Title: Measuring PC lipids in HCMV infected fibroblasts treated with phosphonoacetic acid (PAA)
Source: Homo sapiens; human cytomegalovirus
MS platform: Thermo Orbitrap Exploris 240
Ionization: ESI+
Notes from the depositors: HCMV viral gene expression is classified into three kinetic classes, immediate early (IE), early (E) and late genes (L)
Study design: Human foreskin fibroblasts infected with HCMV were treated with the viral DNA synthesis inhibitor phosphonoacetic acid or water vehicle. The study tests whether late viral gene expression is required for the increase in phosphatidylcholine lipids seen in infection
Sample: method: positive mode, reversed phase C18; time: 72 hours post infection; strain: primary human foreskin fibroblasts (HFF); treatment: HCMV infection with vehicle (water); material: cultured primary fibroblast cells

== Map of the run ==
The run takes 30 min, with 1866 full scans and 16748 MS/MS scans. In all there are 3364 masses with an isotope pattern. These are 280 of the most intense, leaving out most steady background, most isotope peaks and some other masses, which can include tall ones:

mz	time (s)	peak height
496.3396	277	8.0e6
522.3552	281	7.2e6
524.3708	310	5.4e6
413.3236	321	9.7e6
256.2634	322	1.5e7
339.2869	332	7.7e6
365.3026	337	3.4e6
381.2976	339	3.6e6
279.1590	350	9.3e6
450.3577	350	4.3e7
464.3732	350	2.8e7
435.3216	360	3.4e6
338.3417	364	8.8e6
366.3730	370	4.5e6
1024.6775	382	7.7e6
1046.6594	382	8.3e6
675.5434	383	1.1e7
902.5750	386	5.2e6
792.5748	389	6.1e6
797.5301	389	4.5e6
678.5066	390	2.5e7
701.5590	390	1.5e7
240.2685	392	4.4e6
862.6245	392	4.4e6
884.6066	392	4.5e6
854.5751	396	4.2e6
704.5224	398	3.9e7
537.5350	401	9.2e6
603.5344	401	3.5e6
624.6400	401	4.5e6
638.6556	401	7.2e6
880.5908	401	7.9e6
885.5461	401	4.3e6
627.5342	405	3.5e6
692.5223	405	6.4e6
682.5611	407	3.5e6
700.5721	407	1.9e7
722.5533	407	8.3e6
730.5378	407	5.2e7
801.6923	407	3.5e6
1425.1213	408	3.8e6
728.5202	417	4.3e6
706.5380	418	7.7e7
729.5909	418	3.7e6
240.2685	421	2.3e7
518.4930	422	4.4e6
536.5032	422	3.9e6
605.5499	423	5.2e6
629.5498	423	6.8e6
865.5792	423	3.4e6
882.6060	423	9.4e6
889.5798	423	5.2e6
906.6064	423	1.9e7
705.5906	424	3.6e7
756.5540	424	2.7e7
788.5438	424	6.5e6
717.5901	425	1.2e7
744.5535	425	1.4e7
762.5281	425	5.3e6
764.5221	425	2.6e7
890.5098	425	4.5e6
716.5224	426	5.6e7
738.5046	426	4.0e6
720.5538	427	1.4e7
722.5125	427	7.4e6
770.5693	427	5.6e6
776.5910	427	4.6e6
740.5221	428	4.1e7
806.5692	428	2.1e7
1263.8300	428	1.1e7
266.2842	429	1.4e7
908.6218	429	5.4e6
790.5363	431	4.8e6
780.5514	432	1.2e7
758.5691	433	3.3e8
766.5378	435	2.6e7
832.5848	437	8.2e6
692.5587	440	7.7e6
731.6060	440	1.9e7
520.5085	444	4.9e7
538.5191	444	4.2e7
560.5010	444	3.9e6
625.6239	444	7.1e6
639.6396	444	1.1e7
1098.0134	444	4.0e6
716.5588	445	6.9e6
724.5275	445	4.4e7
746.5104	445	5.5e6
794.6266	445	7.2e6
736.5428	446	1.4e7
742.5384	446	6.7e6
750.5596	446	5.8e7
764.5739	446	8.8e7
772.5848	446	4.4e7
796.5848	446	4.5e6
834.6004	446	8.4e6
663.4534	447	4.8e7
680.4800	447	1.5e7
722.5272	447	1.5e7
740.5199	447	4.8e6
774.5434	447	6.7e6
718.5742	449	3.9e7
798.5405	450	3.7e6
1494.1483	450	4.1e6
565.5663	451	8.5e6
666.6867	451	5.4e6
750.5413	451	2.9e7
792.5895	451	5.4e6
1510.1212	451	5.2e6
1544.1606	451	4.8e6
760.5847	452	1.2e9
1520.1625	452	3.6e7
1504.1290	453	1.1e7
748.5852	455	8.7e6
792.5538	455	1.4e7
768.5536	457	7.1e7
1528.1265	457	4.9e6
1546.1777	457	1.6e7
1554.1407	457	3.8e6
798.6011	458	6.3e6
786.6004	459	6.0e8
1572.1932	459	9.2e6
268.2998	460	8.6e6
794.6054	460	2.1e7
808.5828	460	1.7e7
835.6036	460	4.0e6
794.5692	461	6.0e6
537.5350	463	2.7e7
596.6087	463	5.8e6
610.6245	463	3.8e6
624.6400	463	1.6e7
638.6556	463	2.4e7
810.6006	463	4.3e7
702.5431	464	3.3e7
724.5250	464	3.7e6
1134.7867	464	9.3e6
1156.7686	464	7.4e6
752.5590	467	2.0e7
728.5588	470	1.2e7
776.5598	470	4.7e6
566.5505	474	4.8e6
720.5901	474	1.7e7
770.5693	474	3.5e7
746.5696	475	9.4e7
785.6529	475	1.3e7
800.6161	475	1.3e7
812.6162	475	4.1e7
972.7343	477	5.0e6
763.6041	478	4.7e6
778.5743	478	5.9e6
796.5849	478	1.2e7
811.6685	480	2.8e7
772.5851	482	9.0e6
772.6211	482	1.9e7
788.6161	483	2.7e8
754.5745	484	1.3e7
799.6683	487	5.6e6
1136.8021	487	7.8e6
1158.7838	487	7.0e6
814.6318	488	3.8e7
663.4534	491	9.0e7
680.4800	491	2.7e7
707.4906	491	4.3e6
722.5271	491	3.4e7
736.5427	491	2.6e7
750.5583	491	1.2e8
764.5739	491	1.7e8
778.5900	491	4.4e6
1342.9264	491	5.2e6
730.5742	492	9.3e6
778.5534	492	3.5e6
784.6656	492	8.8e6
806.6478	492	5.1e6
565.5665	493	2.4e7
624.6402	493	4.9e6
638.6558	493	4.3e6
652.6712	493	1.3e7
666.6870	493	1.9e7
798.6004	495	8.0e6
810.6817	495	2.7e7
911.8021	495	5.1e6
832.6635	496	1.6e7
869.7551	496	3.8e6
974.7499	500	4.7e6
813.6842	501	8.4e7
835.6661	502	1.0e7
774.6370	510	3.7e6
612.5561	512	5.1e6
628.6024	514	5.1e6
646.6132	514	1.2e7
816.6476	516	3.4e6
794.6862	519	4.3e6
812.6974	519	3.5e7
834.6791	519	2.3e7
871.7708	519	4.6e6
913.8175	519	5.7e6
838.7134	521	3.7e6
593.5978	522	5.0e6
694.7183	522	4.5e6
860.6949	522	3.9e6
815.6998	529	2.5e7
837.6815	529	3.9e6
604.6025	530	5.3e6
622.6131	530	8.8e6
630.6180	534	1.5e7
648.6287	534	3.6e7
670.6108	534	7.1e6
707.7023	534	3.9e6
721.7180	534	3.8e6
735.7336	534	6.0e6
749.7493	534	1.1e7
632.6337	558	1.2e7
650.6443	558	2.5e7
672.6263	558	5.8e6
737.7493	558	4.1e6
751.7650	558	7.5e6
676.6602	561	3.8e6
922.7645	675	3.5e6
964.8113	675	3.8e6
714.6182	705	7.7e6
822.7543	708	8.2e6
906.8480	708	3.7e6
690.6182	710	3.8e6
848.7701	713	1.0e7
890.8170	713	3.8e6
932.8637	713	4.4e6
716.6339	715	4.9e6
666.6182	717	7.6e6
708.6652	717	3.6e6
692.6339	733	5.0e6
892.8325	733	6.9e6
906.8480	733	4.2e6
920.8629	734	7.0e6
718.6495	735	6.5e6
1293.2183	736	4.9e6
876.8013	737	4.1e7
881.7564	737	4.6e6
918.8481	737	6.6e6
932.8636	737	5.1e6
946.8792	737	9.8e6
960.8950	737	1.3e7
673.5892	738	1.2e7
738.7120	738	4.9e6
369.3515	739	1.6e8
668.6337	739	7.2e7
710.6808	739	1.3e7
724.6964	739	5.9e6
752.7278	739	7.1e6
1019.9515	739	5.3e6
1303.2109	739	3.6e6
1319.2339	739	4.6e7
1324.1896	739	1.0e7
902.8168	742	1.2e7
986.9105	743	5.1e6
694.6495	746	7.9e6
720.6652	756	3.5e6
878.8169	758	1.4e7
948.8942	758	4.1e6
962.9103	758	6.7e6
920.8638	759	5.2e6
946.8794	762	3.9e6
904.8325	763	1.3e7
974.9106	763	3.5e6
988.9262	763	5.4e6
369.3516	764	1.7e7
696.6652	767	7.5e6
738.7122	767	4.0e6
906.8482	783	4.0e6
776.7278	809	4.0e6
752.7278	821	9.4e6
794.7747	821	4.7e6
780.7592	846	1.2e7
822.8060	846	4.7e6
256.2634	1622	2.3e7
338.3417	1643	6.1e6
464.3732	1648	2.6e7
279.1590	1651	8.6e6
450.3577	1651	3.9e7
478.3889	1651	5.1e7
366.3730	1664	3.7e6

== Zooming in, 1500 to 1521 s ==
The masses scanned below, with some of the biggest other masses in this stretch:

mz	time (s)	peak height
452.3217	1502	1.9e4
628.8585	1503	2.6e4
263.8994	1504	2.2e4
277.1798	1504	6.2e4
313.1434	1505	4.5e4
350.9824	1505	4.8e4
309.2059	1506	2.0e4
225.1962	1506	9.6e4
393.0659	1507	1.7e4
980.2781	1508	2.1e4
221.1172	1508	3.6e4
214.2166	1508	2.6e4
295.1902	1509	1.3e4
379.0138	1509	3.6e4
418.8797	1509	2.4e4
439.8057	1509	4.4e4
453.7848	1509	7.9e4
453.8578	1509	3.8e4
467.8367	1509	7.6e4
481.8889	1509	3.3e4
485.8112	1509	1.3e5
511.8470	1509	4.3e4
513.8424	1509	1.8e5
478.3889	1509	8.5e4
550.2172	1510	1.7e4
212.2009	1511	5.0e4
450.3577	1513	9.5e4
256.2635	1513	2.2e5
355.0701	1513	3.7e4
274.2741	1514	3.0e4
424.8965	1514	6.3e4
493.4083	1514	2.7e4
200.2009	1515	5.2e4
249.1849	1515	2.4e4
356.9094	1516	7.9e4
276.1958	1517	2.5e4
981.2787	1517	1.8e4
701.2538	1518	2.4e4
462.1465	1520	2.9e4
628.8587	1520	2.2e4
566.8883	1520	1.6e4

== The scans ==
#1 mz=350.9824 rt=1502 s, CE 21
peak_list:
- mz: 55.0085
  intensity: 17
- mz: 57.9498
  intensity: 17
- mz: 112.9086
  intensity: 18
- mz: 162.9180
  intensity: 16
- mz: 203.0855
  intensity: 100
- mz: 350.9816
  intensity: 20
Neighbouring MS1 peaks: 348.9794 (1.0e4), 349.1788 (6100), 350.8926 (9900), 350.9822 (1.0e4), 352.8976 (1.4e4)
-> Reads as inorganic or metal-containing ion. This scan alone may not settle the call. (p = 0.78)

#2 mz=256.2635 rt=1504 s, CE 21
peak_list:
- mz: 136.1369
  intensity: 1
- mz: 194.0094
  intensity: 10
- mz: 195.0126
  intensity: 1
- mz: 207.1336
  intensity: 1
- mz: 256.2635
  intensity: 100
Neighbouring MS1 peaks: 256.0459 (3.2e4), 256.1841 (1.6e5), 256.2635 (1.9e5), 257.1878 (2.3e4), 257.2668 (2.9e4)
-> Ion formula probably C16H34NO+.

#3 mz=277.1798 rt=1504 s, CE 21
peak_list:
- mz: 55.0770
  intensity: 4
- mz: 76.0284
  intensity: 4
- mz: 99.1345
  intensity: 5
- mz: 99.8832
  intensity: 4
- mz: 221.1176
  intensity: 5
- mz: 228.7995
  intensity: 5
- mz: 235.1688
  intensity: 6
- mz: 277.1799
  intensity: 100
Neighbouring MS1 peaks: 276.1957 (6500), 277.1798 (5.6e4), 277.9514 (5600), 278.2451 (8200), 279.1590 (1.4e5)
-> Ion formula probably C17H25O3+.

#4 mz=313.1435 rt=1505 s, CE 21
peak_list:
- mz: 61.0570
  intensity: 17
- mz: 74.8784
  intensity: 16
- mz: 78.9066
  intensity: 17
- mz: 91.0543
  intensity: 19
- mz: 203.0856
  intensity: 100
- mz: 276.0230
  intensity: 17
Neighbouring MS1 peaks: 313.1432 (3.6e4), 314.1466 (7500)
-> The ion is C19H21O4+. (p = 0.91).
Assigned peaks: 203.0856: C16H11+; 91.0543: C7H7+

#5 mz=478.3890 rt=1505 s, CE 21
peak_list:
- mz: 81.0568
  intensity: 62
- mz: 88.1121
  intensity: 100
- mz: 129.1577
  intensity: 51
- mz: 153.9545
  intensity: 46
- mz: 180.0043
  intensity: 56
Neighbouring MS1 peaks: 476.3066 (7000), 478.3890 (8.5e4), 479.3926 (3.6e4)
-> Ion formula probably C29H52NO4+. (p = 0.62).
Assigned peaks: 88.1121: C5H14N+

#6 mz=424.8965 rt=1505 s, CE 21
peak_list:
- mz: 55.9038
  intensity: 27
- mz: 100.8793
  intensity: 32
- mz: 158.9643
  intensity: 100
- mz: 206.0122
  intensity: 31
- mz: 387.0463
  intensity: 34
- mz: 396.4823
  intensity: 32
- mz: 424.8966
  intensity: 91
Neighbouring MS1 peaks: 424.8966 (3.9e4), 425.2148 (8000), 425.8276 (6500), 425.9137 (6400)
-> Reads as inorganic or metal-containing ion. This scan alone may not settle the call. (p = 0.78)

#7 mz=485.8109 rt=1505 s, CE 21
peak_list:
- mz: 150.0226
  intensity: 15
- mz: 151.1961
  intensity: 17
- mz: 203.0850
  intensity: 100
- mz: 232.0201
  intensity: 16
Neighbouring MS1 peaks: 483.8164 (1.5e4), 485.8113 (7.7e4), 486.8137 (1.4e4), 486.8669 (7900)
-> Reads as inorganic or metal-containing ion. This scan alone may not settle the call. (p = 0.78)

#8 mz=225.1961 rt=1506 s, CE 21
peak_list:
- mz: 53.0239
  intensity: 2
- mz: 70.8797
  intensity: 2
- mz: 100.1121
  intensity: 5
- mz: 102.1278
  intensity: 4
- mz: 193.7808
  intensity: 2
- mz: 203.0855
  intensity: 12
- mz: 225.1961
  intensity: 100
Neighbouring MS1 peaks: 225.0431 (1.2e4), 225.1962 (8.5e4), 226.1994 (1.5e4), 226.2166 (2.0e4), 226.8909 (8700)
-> Ion formula probably C13H25N2O+.

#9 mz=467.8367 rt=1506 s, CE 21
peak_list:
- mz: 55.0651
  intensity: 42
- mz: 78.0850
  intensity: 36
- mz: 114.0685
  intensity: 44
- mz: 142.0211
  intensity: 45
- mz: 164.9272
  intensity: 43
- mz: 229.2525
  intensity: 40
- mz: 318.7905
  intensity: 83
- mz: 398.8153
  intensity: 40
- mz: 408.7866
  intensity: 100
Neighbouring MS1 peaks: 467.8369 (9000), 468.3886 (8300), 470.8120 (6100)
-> Reads as inorganic or metal-containing ion. This scan alone may not settle the call. (p = 0.78)

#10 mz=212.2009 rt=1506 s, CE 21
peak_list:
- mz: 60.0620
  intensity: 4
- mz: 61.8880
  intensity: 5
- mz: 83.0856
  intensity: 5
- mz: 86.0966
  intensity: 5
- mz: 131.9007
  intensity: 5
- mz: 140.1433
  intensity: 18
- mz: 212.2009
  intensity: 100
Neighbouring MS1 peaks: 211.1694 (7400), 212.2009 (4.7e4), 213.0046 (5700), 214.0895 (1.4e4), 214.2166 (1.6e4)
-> C13H26NO+; most likely C13H25NO as [M+H]+. No structure assigned. (p = 0.96).
Assigned peaks: 212.2009: precursor; 140.1433: C9H18N+ (C4H8O lost); 86.0966: C5H12N+; 83.0856: C6H11+

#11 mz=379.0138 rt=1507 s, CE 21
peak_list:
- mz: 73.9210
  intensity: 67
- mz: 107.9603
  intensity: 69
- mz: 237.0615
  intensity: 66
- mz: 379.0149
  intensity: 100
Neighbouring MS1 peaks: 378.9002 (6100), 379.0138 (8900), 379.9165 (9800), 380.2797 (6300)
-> Reads as inorganic or metal-containing ion. This scan alone may not settle the call. (p = 0.78)

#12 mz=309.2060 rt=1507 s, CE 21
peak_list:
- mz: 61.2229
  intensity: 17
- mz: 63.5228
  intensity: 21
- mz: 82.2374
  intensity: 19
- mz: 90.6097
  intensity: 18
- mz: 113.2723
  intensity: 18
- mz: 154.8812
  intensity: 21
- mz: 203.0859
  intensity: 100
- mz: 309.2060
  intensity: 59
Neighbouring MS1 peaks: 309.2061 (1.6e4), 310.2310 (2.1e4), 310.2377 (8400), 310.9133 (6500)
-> Ion formula probably C18H29O4+. This scan alone may not settle the call. Much of the strong signal is not assigned to this ion.

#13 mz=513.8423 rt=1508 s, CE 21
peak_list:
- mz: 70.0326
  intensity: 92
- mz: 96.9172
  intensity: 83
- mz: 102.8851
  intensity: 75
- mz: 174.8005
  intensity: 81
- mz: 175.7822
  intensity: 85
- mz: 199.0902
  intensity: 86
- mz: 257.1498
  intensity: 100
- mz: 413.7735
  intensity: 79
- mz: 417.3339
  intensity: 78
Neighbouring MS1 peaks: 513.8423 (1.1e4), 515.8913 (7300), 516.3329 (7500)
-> Reads as inorganic or metal-containing ion. This scan alone may not settle the call. (p = 0.78)

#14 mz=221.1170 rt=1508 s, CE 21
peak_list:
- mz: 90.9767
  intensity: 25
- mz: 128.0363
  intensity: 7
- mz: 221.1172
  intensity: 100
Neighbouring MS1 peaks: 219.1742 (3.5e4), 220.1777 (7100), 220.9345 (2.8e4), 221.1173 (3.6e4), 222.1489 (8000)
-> Ion formula probably C13H17O3+. Possibly formed in the source.

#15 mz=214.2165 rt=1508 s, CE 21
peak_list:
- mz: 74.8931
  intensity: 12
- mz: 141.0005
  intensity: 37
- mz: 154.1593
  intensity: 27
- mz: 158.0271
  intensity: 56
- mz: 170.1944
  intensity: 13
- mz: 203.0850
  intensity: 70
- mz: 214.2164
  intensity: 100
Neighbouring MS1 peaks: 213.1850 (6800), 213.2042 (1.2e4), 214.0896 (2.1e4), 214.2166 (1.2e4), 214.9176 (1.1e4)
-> Ion formula probably C13H28NO+. The call may need more than this one scan. The spectrum may be mixed.

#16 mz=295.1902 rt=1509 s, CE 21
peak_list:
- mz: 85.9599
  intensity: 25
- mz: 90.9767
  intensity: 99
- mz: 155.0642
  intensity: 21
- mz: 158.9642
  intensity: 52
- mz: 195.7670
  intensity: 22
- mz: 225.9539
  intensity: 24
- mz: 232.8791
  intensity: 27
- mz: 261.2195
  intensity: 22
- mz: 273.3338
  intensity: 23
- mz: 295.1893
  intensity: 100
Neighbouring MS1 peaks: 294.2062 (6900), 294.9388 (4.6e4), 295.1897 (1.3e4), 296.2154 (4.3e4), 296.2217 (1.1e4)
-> Ion formula probably C17H27O4+. Another ion of the same compound would help confirm this. Much of the strong signal is not assigned to this ion. The spectrum may be mixed.

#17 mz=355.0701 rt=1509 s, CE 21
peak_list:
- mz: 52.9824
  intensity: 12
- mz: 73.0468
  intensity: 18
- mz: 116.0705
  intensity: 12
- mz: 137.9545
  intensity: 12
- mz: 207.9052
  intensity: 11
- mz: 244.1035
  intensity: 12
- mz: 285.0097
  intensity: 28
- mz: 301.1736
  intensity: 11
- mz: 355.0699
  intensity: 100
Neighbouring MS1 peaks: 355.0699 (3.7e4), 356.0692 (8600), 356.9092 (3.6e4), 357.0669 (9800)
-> Reads as siloxane background ion. This scan alone may not settle the call. (p = 0.93)

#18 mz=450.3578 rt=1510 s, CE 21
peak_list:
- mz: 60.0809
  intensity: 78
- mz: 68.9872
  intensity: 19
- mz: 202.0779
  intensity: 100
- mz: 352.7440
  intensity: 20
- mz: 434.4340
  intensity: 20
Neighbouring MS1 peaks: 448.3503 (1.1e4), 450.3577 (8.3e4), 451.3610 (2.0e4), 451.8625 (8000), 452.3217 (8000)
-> Ion formula probably C27H48NO4+. This scan alone may not settle the call.

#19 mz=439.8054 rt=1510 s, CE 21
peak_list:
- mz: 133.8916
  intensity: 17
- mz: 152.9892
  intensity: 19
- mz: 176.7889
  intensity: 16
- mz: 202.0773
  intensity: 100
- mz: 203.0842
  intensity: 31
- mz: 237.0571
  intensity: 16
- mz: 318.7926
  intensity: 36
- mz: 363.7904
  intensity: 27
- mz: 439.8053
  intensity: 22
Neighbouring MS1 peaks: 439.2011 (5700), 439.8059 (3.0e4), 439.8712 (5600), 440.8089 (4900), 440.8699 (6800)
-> Reads as inorganic or metal-containing ion. This scan alone may not settle the call. (p = 0.78)

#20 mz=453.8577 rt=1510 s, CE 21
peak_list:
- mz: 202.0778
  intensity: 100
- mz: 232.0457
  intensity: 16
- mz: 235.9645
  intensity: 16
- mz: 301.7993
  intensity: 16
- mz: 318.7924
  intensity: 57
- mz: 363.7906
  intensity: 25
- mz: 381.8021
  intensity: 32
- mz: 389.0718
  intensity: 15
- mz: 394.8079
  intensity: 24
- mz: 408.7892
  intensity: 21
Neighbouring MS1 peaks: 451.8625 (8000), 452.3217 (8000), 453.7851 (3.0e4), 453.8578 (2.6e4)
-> Reads as inorganic or metal-containing ion. (p = 0.65) The spectrum may be mixed.

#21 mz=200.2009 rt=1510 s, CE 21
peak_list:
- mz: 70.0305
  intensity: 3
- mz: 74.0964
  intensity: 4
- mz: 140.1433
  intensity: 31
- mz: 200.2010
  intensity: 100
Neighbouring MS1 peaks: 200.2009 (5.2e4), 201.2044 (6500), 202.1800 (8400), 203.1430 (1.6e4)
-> The ion is C12H26NO+. (p = 0.98).
Assigned peaks: 200.2010: precursor; 140.1433: C9H18N+ (C3H8O lost); 74.0964: C4H12N+

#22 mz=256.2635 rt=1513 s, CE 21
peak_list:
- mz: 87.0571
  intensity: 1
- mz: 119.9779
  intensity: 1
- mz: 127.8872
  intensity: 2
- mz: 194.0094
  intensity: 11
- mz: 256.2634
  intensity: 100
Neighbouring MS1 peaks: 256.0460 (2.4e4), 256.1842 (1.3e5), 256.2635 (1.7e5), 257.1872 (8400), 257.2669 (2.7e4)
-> Ion formula probably C16H34NO+.

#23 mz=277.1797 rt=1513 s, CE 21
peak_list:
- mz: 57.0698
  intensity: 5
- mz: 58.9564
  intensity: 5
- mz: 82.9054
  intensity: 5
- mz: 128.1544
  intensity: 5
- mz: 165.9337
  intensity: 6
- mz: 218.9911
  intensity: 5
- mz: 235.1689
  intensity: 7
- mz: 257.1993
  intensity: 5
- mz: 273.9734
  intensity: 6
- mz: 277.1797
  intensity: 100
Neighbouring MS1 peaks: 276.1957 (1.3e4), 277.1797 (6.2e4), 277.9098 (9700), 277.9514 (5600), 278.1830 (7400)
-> The ion is C17H25O3+. This scan alone may not settle the call.

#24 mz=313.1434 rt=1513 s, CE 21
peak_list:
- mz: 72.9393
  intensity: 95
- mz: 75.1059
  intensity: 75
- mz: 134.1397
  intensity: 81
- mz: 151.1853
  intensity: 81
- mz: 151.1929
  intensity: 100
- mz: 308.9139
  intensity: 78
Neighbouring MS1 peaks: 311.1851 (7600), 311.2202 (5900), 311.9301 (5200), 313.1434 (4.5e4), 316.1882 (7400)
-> Ion formula probably C19H21O4+. This scan alone may not settle the call. Much of the strong signal is not assigned to this ion.

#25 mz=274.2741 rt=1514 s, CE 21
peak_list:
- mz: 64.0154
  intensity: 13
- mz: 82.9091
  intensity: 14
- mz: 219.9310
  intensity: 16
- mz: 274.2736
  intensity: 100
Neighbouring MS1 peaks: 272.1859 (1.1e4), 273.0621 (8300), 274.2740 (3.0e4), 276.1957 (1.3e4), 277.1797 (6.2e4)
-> Ion formula probably C16H36NO2+.

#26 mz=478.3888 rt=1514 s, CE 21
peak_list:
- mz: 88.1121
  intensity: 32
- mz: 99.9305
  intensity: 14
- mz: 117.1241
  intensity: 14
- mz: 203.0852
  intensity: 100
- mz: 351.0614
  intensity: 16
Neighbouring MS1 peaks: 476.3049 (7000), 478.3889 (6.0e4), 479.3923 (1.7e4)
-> Ion formula probably C29H52NO4+.

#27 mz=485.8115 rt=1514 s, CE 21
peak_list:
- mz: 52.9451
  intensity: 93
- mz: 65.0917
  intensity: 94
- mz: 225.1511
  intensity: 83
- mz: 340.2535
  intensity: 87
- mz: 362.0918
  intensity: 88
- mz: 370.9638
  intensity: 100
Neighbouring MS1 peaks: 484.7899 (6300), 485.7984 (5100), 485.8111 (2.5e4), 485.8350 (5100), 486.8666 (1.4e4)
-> Reads as inorganic or metal-containing ion. This scan alone may not settle the call. (p = 0.78)

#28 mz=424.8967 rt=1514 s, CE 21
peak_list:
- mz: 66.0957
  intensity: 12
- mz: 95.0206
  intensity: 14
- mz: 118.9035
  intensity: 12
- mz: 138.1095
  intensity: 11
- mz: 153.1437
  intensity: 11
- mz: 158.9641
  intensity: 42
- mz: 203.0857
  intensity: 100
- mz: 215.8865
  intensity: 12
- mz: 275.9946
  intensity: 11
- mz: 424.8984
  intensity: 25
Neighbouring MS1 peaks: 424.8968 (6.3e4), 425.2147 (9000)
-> Reads as inorganic or metal-containing ion. This scan alone may not settle the call. (p = 0.78)

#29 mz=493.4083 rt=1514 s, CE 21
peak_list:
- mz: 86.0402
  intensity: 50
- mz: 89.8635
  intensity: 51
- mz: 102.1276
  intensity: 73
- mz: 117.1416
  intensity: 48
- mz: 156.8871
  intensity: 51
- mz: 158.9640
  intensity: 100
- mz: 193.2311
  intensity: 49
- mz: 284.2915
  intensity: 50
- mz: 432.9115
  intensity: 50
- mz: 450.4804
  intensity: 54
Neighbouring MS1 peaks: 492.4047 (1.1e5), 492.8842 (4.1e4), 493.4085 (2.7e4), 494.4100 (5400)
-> Ion formula probably C30H54NO4+. The selected precursor is its M+1 isotope peak. The spectrum may be mixed.

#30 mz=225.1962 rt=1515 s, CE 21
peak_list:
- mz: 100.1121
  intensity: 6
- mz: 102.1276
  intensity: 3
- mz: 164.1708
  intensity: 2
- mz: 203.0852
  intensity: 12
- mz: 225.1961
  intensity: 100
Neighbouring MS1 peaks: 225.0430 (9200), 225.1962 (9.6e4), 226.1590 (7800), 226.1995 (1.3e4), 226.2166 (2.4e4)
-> Ion formula probably C13H25N2O+.

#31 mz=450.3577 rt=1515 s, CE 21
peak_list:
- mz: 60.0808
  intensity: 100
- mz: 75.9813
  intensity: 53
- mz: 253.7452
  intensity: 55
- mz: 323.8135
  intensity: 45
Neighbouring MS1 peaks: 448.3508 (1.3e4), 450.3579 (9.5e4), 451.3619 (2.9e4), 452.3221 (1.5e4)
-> Ion formula probably C27H48NO4+. Much of the strong signal is not assigned to this ion.

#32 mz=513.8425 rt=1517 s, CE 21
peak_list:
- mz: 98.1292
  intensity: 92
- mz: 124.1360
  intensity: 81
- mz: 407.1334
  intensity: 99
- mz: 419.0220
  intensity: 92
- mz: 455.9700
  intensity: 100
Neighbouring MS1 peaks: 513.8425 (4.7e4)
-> Reads as inorganic or metal-containing ion. This scan alone may not settle the call. (p = 0.78)

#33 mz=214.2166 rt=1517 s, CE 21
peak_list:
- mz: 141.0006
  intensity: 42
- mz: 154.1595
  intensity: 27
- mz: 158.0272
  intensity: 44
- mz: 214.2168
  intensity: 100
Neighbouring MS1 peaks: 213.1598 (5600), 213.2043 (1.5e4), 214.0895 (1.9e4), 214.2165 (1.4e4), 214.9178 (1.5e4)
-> Ion formula probably C13H28NO+. The spectrum may be mixed.

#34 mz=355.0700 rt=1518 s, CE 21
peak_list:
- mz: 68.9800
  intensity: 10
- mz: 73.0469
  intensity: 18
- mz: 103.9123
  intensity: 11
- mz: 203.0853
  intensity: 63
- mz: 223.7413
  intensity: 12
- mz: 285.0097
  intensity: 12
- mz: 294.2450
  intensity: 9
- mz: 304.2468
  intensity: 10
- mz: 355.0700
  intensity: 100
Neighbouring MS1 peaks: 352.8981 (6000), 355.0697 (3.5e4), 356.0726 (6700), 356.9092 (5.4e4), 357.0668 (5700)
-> Reads as siloxane background ion. (p = 0.95)

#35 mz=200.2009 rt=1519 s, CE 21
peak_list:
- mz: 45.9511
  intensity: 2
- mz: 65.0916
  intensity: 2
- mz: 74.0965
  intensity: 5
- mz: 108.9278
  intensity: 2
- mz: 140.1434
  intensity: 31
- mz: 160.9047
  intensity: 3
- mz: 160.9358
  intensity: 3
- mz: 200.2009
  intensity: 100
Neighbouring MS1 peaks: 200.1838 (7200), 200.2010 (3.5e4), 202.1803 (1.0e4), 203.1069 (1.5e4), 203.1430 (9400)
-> The ion is C12H26NO+. (p = 0.96).
Assigned peaks: 200.2009: precursor; 140.1434: C9H18N+ (C3H8O lost); 74.0965: C4H12N+

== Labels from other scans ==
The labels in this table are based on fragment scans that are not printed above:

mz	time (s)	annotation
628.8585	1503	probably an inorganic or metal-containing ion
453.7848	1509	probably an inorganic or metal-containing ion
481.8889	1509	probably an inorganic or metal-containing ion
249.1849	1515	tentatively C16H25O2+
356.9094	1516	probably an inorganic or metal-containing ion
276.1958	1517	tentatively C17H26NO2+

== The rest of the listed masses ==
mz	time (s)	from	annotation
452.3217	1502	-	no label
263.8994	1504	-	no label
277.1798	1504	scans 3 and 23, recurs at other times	tentatively C17H25O3+ (perhaps background, or a peak's tail)
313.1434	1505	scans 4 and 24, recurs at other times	C19H21O4+ (perhaps background, or a peak's tail)
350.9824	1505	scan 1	probably an inorganic or metal-containing ion
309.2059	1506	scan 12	tentatively C18H29O4+ (the spectrum may be mixed)
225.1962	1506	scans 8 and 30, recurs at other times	tentatively C13H25N2O+ (perhaps background, or a peak's tail)
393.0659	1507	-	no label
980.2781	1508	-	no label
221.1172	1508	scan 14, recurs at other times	tentatively C13H17O3+ (perhaps background, or a peak's tail)
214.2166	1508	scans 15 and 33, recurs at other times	tentatively C13H28NO+ (the spectrum may be mixed) (perhaps background, or a peak's tail)
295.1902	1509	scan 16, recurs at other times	tentatively C17H27O4+ (the spectrum may be mixed) (perhaps background, or a peak's tail)
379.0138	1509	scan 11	probably an inorganic or metal-containing ion
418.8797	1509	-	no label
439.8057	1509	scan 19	probably an inorganic or metal-containing ion
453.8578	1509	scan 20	probably an inorganic or metal-containing ion
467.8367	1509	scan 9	probably an inorganic or metal-containing ion
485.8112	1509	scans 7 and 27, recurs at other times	probably an inorganic or metal-containing ion (perhaps background, or a peak's tail)
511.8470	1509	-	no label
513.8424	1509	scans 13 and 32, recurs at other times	probably an inorganic or metal-containing ion (perhaps background, or a peak's tail)
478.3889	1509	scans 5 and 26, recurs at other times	tentatively C29H52NO4+ (perhaps background, or a peak's tail)
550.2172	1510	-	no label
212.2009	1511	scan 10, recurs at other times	probably C13H25NO [M+H]+ (perhaps background, or a peak's tail)
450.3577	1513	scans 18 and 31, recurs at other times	tentatively C27H48NO4+ (perhaps background, or a peak's tail)
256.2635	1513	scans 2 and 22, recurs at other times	tentatively C16H34NO+ (perhaps background, or a peak's tail)
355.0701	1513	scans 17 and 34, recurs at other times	probably a siloxane background ion (perhaps background, or a peak's tail)
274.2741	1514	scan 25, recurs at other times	tentatively C16H36NO2+ (perhaps background, or a peak's tail)
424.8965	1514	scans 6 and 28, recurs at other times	probably an inorganic or metal-containing ion (perhaps background, or a peak's tail)
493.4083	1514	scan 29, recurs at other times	perhaps an isotope peak of C30H54NO4+ (perhaps background, or a peak's tail)
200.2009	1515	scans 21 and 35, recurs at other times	C12H26NO+ (perhaps background, or a peak's tail)
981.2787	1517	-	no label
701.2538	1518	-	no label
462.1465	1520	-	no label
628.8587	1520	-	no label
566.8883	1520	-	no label